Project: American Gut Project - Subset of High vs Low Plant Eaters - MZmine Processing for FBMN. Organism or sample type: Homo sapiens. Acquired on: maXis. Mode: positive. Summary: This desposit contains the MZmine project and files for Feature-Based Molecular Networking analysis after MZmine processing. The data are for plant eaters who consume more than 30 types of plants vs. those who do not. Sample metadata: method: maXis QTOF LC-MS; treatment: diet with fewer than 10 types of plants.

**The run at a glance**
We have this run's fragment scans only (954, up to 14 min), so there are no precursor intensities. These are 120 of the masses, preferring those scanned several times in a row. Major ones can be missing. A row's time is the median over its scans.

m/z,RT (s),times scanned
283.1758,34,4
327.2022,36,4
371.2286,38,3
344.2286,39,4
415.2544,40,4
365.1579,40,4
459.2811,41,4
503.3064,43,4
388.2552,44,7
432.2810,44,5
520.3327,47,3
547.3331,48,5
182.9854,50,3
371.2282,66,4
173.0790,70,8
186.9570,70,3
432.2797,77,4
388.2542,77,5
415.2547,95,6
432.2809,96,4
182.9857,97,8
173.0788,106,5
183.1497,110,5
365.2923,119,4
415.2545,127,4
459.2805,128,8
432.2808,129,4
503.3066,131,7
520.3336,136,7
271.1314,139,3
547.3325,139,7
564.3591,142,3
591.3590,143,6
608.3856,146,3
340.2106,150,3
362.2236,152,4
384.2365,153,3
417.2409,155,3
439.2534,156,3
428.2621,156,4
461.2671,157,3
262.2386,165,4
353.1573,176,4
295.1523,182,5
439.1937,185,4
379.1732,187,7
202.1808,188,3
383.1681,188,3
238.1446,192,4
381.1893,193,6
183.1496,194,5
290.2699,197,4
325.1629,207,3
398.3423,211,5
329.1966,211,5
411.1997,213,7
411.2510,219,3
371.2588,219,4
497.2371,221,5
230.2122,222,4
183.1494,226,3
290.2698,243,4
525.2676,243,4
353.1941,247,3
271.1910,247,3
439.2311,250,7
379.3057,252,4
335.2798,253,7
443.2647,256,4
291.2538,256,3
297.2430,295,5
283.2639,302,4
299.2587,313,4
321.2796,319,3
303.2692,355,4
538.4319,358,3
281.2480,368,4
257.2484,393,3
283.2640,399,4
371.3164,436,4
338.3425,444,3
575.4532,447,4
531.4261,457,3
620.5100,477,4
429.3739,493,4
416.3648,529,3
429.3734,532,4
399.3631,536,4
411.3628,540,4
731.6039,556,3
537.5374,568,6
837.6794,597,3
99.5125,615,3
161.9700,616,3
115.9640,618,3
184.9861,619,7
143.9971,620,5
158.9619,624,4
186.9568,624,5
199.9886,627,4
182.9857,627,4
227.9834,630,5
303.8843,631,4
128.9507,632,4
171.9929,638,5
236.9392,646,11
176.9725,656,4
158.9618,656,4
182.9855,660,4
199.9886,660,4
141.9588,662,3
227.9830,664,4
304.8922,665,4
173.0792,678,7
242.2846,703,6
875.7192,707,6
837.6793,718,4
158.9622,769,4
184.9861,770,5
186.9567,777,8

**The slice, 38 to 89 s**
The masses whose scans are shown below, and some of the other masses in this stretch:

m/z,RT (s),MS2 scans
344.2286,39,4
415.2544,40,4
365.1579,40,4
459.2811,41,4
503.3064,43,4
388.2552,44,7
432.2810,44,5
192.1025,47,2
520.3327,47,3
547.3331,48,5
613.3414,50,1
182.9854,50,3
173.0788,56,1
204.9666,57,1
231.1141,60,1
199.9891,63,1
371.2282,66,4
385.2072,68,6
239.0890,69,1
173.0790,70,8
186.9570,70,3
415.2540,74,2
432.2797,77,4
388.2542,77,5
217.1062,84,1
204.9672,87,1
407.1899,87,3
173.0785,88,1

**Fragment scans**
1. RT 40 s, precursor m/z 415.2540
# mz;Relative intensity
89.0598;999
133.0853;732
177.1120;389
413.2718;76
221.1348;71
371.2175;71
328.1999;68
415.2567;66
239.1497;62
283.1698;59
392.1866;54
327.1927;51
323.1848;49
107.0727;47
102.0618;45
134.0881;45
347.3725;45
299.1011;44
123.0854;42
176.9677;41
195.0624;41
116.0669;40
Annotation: [M+H]+ of C18H38O10, probably Nonaethylene glycol, OCCOCCOCCOCCOCCOCCOCCOCCOCCO. This scan alone may not settle the call. Estimated probability 0.74.
Structure candidates for C18H38O10 [M+H]+, most likely first: Nonaethylene glycol, OCCOCCOCCOCCOCCOCCOCCOCCOCCO, p=0.74; OCCOCCOCCOCCOCCOCC(O)CCC(CO)(CO)CO, p=0.04; COCOCOCCCOCOCCCOCOCCCOCCOCCO, p=0.03; not listed, p=0.19
Peak assignments: 415.2567: precursor; 177.1120: C8H17O4+; 133.0853: C6H13O3+; 89.0598: C4H9O2+

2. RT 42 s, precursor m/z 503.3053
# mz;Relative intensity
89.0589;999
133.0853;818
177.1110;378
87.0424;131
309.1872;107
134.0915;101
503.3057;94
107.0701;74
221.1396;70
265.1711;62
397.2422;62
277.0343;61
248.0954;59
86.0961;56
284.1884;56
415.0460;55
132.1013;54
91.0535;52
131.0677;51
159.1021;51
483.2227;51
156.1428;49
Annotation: C22H46O12, seen as [M+H]+; assigned to undecaethylene glycol, OCCOCCOCCOCCOCCOCCOCCOCCOCCOCCOCCO. Estimated probability 0.91.
Structure candidates for C22H46O12 [M+H]+, most likely first: undecaethylene glycol, OCCOCCOCCOCCOCCOCCOCCOCCOCCOCCOCCO, p=0.91; not listed, p=0.09
Peak assignments: 503.3057: precursor; 397.2422: C18H37O9+; 177.1110: C8H17O4+; 159.1021: C8H15O3+; 133.0853: C6H13O3+; 107.0701: C4H11O3+; 91.0535: C7H7+; 89.0589: C4H9O2+

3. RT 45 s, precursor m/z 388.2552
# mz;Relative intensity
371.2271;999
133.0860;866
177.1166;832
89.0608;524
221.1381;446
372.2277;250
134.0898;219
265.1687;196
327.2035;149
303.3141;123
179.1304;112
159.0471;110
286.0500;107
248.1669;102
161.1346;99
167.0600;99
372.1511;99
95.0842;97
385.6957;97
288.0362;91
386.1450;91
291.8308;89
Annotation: The ion is C16H38NO9+. This scan alone may not settle the call.

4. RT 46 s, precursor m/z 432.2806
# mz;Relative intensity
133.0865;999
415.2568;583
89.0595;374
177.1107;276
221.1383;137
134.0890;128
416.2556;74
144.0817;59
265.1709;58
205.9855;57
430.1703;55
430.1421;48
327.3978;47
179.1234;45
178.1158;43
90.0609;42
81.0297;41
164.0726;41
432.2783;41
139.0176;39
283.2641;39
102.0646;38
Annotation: Comes out with scan 1, and the two masses fit one molecule, C18H38O10, as [M+H]+ there and [M+NH4]+ here. That would make the ion C18H42NO10+.
Peak assignments: 432.2783: precursor; 221.1383: C10H21O5+; 133.0865: C6H13O3+; 89.0595: C4H9O2+

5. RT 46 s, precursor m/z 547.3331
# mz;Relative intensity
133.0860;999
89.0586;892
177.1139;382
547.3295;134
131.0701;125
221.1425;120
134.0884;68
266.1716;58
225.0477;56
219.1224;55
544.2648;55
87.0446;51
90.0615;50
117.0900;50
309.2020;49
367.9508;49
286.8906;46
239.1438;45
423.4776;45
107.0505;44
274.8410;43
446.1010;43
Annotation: [M+H]+ of C24H50O13, probably dodecaethylene glycol, OCCOCCOCCOCCOCCOCCOCCOCCOCCOCCOCCOCCO. Estimated probability 0.77. Class: Organooxygen compounds. This scan alone may not settle the call.
Structure candidates for C24H50O13 [M+H]+, most likely first: dodecaethylene glycol, OCCOCCOCCOCCOCCOCCOCCOCCOCCOCCOCCOCCO, p=0.77; OCCOCCOCCOCCOCCOCCCCOCCOCCOCCOCCOCCOO, p=0.03; not listed, p=0.20
Peak assignments: 547.3295: precursor; 219.1224: C10H19O5+; 133.0860: C6H13O3+; 131.0701: C6H11O3+; 117.0900: C6H13O2+; 89.0586: C4H9O2+; 87.0446: C4H7O2+

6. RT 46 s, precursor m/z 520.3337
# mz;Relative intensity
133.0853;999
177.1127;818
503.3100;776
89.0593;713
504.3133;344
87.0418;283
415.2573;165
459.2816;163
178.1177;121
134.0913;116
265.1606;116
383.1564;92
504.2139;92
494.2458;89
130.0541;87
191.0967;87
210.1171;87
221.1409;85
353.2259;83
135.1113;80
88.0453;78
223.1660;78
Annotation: Elutes with scan 2, and the two masses fit one molecule, C22H46O12, as [M+H]+ there and [M+NH4]+ here. [M+NH4]+ of C22H46O12, probably undecaethylene glycol, OCCOCCOCCOCCOCCOCCOCCOCCOCCOCCOCCO. This scan alone may not settle the call. Estimated probability 0.79.
Structure candidates for C22H46O12 [M+NH4]+, most likely first: undecaethylene glycol, OCCOCCOCCOCCOCCOCCOCCOCCOCCOCCOCCO, p=0.79; not listed, p=0.21
Peak assignments: 415.2573: C21H37NO7+•; 177.1127: C8H17O4+; 133.0853: C6H13O3+; 89.0593: C4H9O2+

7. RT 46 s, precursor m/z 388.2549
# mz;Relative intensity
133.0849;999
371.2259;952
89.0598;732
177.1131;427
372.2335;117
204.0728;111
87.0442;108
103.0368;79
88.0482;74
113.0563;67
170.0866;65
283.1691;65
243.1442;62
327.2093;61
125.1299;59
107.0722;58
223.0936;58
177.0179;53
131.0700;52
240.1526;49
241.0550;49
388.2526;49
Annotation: [M+NH4]+ of C16H34O9, probably Octaethylene glycol, OCCOCCOCCOCCOCCOCCOCCOCCO. Estimated probability 0.87.
Structure candidates for C16H34O9 [M+NH4]+, most likely first: Octaethylene glycol, OCCOCCOCCOCCOCCOCCOCCOCCO, p=0.87; not listed, p=0.13
Peak assignments: 388.2526: precursor; 371.2259: C16H35O9+ (loss of NH3); 133.0849: C6H13O3+; 131.0700: C6H11O3+; 89.0598: C4H9O2+; 87.0442: C4H7O2+

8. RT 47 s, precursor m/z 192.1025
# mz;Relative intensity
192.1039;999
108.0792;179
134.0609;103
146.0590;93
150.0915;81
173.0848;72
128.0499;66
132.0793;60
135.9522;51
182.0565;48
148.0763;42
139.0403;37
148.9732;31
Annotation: Mass differences fit C2H2O to 150.0915. Fragments with one fitting formula: 150.0915 C9H12NO+. Formula: undetermined. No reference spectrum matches.

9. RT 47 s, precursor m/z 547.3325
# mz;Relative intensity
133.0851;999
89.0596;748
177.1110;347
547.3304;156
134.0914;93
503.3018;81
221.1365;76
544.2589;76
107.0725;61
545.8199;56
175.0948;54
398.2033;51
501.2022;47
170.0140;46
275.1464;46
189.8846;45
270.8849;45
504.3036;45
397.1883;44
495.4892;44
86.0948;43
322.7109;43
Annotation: [M+H]+ of C24H50O13, probably dodecaethylene glycol, OCCOCCOCCOCCOCCOCCOCCOCCOCCOCCOCCOCCO. Estimated probability 0.83.
Structure candidates for C24H50O13 [M+H]+, most likely first: dodecaethylene glycol, OCCOCCOCCOCCOCCOCCOCCOCCOCCOCCOCCOCCO, p=0.83; OCCOCCOCCOCCOCCOCCCCOCCOCCOCCOCCOCCOO, p=0.04; not listed, p=0.13
Peak assignments: 547.3304: precursor; 177.1110: C8H17O4+; 133.0851: C6H13O3+; 89.0596: C4H9O2+

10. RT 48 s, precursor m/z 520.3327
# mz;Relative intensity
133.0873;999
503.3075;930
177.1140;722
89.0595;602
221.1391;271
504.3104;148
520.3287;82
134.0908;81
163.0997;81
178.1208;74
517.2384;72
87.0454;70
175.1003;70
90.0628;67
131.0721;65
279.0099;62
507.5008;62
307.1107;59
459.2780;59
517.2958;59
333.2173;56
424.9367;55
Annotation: Comes out with scan 2, and together they fit one molecule, C22H46O12, as [M+H]+ there and [M+NH4]+ here. That would make the ion C22H50NO12+.

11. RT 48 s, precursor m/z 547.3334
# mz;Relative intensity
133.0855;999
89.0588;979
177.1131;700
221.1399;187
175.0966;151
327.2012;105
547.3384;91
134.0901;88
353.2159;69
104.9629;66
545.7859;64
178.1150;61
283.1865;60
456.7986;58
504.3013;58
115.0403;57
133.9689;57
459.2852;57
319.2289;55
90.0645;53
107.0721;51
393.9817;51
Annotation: [M+H]+ of C24H50O13, probably dodecaethylene glycol, OCCOCCOCCOCCOCCOCCOCCOCCOCCOCCOCCOCCO. This scan alone may not settle the call. Estimated probability 0.77.
Structure candidates for C24H50O13 [M+H]+, most likely first: dodecaethylene glycol, OCCOCCOCCOCCOCCOCCOCCOCCOCCOCCOCCOCCO, p=0.77; OCCOCCOCCOCCOCCOCCCCOCCOCCOCCOCCOCCOO, p=0.03; not listed, p=0.20
Peak assignments: 353.2159: C16H33O8+; 327.2012: C14H31O8+; 175.0966: C8H15O4+; 133.0855: C6H13O3+; 89.0588: C4H9O2+

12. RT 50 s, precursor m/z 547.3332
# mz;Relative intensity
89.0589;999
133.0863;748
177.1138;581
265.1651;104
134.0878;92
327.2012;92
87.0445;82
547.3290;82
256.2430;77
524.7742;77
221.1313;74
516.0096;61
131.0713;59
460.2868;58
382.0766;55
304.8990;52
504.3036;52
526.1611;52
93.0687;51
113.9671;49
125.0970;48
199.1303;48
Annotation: [M+H]+ of C24H50O13, probably dodecaethylene glycol, OCCOCCOCCOCCOCCOCCOCCOCCOCCOCCOCCOCCO. Estimated probability 0.83.
Structure candidates for C24H50O13 [M+H]+, most likely first: dodecaethylene glycol, OCCOCCOCCOCCOCCOCCOCCOCCOCCOCCOCCOCCO, p=0.83; OCCOCCOCCOCCOCCOCCCCOCCOCCOCCOCCOCCOO, p=0.04; not listed, p=0.13
Peak assignments: 547.3290: precursor; 327.2012: C14H31O8+; 265.1651: C12H25O6+; 221.1313: C17H17+; 133.0863: C6H13O3+; 89.0589: C4H9O2+; 87.0445: C4H7O2+

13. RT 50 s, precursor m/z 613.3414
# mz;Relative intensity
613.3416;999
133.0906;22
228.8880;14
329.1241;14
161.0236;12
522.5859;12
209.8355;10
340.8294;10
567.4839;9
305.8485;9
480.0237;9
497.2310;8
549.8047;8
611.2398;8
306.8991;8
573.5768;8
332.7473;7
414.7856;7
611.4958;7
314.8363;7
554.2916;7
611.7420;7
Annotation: Tentative composition C26H54NaO14+. This scan alone may not settle the call.

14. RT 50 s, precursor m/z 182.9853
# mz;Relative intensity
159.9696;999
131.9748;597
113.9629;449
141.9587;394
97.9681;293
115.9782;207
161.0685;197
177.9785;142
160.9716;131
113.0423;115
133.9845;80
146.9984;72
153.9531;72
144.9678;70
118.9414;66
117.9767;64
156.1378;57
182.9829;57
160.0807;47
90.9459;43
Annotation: Likely inorganic or metal-containing ion. Estimated probability 0.80.

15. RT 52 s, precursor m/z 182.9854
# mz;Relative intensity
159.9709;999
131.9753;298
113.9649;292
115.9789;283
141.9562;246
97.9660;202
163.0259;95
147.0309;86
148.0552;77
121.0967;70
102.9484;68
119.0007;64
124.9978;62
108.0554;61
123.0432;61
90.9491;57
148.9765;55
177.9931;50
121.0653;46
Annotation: Likely inorganic or metal-containing ion. Estimated probability 0.80.

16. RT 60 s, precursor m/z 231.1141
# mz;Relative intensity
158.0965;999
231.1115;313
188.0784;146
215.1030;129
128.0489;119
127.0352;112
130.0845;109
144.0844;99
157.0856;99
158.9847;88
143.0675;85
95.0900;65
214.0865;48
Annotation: Likely formula C13H14N2O2 ([M+H]+, ion C13H15N2O2+). This scan alone may not settle the call. Estimated probability 0.70.
Structure candidates for C13H14N2O2 [M+H]+, most likely first: Tetrahydroharman-3-carboxylic acid, CC1NC(C(=O)O)Cc2c1[nH]c1ccccc21, p=0.32; not listed, p=0.68
Peak assignments: 231.1115: precursor; 214.0865: C13H12NO2+ (loss of NH3); 158.0965: C11H12N+ (loss of C2H3NO2); 128.0489: C9H6N+

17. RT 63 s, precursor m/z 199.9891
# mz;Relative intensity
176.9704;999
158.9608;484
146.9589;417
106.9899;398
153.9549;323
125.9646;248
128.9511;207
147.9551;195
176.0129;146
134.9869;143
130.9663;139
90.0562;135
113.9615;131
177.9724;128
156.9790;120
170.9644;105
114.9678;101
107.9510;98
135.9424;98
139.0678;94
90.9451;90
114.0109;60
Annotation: Likely inorganic or metal-containing ion. Estimated probability 0.80.

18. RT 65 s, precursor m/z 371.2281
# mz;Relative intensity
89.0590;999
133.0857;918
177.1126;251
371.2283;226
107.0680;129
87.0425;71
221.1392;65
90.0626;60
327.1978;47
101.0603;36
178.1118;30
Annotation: The ion is C16H35O9+. This scan alone may not settle the call. Estimated probability 0.95.
Peak assignments: 371.2283: precursor; 177.1126: C8H17O4+; 133.0857: C6H13O3+; 89.0590: C4H9O2+

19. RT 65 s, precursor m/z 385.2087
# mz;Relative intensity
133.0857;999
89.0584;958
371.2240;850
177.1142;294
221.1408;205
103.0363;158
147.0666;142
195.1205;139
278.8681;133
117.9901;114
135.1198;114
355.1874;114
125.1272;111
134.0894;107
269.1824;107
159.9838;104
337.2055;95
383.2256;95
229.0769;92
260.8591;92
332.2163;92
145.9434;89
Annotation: Fragments with one fitting formula: 147.0666 C7H7N4+, 133.0857 C6H13O3+. Formula: undetermined. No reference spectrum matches.

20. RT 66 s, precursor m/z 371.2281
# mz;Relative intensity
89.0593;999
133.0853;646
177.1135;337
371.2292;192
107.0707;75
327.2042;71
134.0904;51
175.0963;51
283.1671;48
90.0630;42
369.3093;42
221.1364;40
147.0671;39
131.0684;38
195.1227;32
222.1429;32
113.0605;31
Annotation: The ion is C16H35O9+. This scan alone may not settle the call. Estimated probability 0.95.
Peak assignments: 371.2292: precursor; 175.0963: C8H15O4+; 133.0853: C6H13O3+; 107.0707: C4H11O3+; 89.0593: C4H9O2+

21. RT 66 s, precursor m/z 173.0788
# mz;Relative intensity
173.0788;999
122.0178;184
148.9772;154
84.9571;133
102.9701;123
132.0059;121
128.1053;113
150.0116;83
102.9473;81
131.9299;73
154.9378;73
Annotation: Tentative composition C6H14NaO4+. The call may need more than this one scan.

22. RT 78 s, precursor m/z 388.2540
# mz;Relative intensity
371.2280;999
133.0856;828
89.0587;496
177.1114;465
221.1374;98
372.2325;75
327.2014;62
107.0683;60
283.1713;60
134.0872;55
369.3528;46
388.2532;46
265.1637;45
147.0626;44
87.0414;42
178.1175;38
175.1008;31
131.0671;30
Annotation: [M+NH4]+ of C16H34O9, probably Octaethylene glycol, OCCOCCOCCOCCOCCOCCOCCOCCO. This scan alone may not settle the call. Estimated probability 0.78.
Structure candidates for C16H34O9 [M+NH4]+, most likely first: Octaethylene glycol, OCCOCCOCCOCCOCCOCCOCCOCCO, p=0.78; not listed, p=0.22
Peak assignments: 388.2532: precursor; 371.2280: C16H35O9+ (loss of NH3); 327.2014: C14H31O8+ (loss of C2H7NO); 177.1114: C8H17O4+; 133.0856: C6H13O3+; 89.0587: C4H9O2+

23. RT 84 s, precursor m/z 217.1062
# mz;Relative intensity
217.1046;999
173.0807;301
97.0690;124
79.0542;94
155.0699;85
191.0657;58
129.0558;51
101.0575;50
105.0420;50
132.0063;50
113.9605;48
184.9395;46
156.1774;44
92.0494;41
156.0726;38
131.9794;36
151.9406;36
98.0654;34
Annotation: Fragments with one fitting formula: 173.0807 C8H13O4+, 155.0699 C8H11O3+, 92.0494 C6H6N+, 79.0542 C6H7+. Formula: undetermined. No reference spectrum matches.

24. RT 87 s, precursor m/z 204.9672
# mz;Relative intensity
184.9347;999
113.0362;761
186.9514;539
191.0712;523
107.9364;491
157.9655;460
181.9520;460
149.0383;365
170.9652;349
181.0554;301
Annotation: Likely inorganic or metal-containing ion. Estimated probability 0.65.

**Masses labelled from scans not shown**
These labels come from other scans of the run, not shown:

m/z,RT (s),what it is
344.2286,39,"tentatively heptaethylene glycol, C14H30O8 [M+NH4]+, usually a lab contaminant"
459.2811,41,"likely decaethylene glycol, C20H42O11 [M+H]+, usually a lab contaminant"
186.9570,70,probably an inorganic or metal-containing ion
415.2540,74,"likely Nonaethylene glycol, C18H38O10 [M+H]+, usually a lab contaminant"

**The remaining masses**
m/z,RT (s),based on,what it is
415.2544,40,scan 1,"likely Nonaethylene glycol, C18H38O10 [M+H]+, usually a lab contaminant"
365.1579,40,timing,"probably [M+K]+ of the molecule that gives 344.2286 (tentatively heptaethylene glycol), usually a lab contaminant"
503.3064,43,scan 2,"undecaethylene glycol, C22H46O12 [M+H]+, usually a lab contaminant"
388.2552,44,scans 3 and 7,"likely Octaethylene glycol, C16H34O9 [M+NH4]+, usually a lab contaminant"
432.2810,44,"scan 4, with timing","probably [M+NH4]+ of the molecule that gives 415.2544 (likely Nonaethylene glycol), usually a lab contaminant"
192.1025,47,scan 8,unknown
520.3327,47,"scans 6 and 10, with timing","probably [M+NH4]+ of the molecule that gives 503.3064 (undecaethylene glycol), usually a lab contaminant"
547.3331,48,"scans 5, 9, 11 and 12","likely dodecaethylene glycol, C24H50O13 [M+H]+, usually a lab contaminant"
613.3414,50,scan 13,tentatively C26H54NaO14+
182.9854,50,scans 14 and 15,probably an inorganic or metal-containing ion
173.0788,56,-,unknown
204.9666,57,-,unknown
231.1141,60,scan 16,probably C13H14N2O2 [M+H]+
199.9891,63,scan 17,probably an inorganic or metal-containing ion
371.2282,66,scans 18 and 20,"probably C16H35O9+, in a PEG-type series, so probably a contaminant"
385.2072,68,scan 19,unknown
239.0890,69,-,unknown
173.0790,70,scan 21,tentatively C6H14NaO4+
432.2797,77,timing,"probably [M+NH4]+ of the molecule that gives 415.2540 (likely Nonaethylene glycol), usually a lab contaminant"
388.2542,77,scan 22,"likely Octaethylene glycol, C16H34O9 [M+NH4]+, usually a lab contaminant"
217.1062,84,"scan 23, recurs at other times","unknown (perhaps background, or a peak's tail)"
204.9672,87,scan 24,probably an inorganic or metal-containing ion
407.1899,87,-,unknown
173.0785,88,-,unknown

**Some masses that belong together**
- At 39 s, 2 masses probably come from one molecule, tentatively heptaethylene glycol (C14H30O8), usually a lab contaminant: 344.2286 [M+NH4]+ and 365.1579 [M+K]+.
- At 40 s, 2 masses probably come from one molecule, likely Nonaethylene glycol (C18H38O10), usually a lab contaminant: 415.2544 [M+H]+ and 432.2810 [M+NH4]+.
- At 43 s, 2 masses probably come from one molecule, undecaethylene glycol (C22H46O12), usually a lab contaminant: 503.3064 [M+H]+ and 520.3327 [M+NH4]+.
- At 74 s, 2 masses probably come from one molecule, likely Nonaethylene glycol (C18H38O10), usually a lab contaminant: 415.2540 [M+H]+ and 432.2797 [M+NH4]+.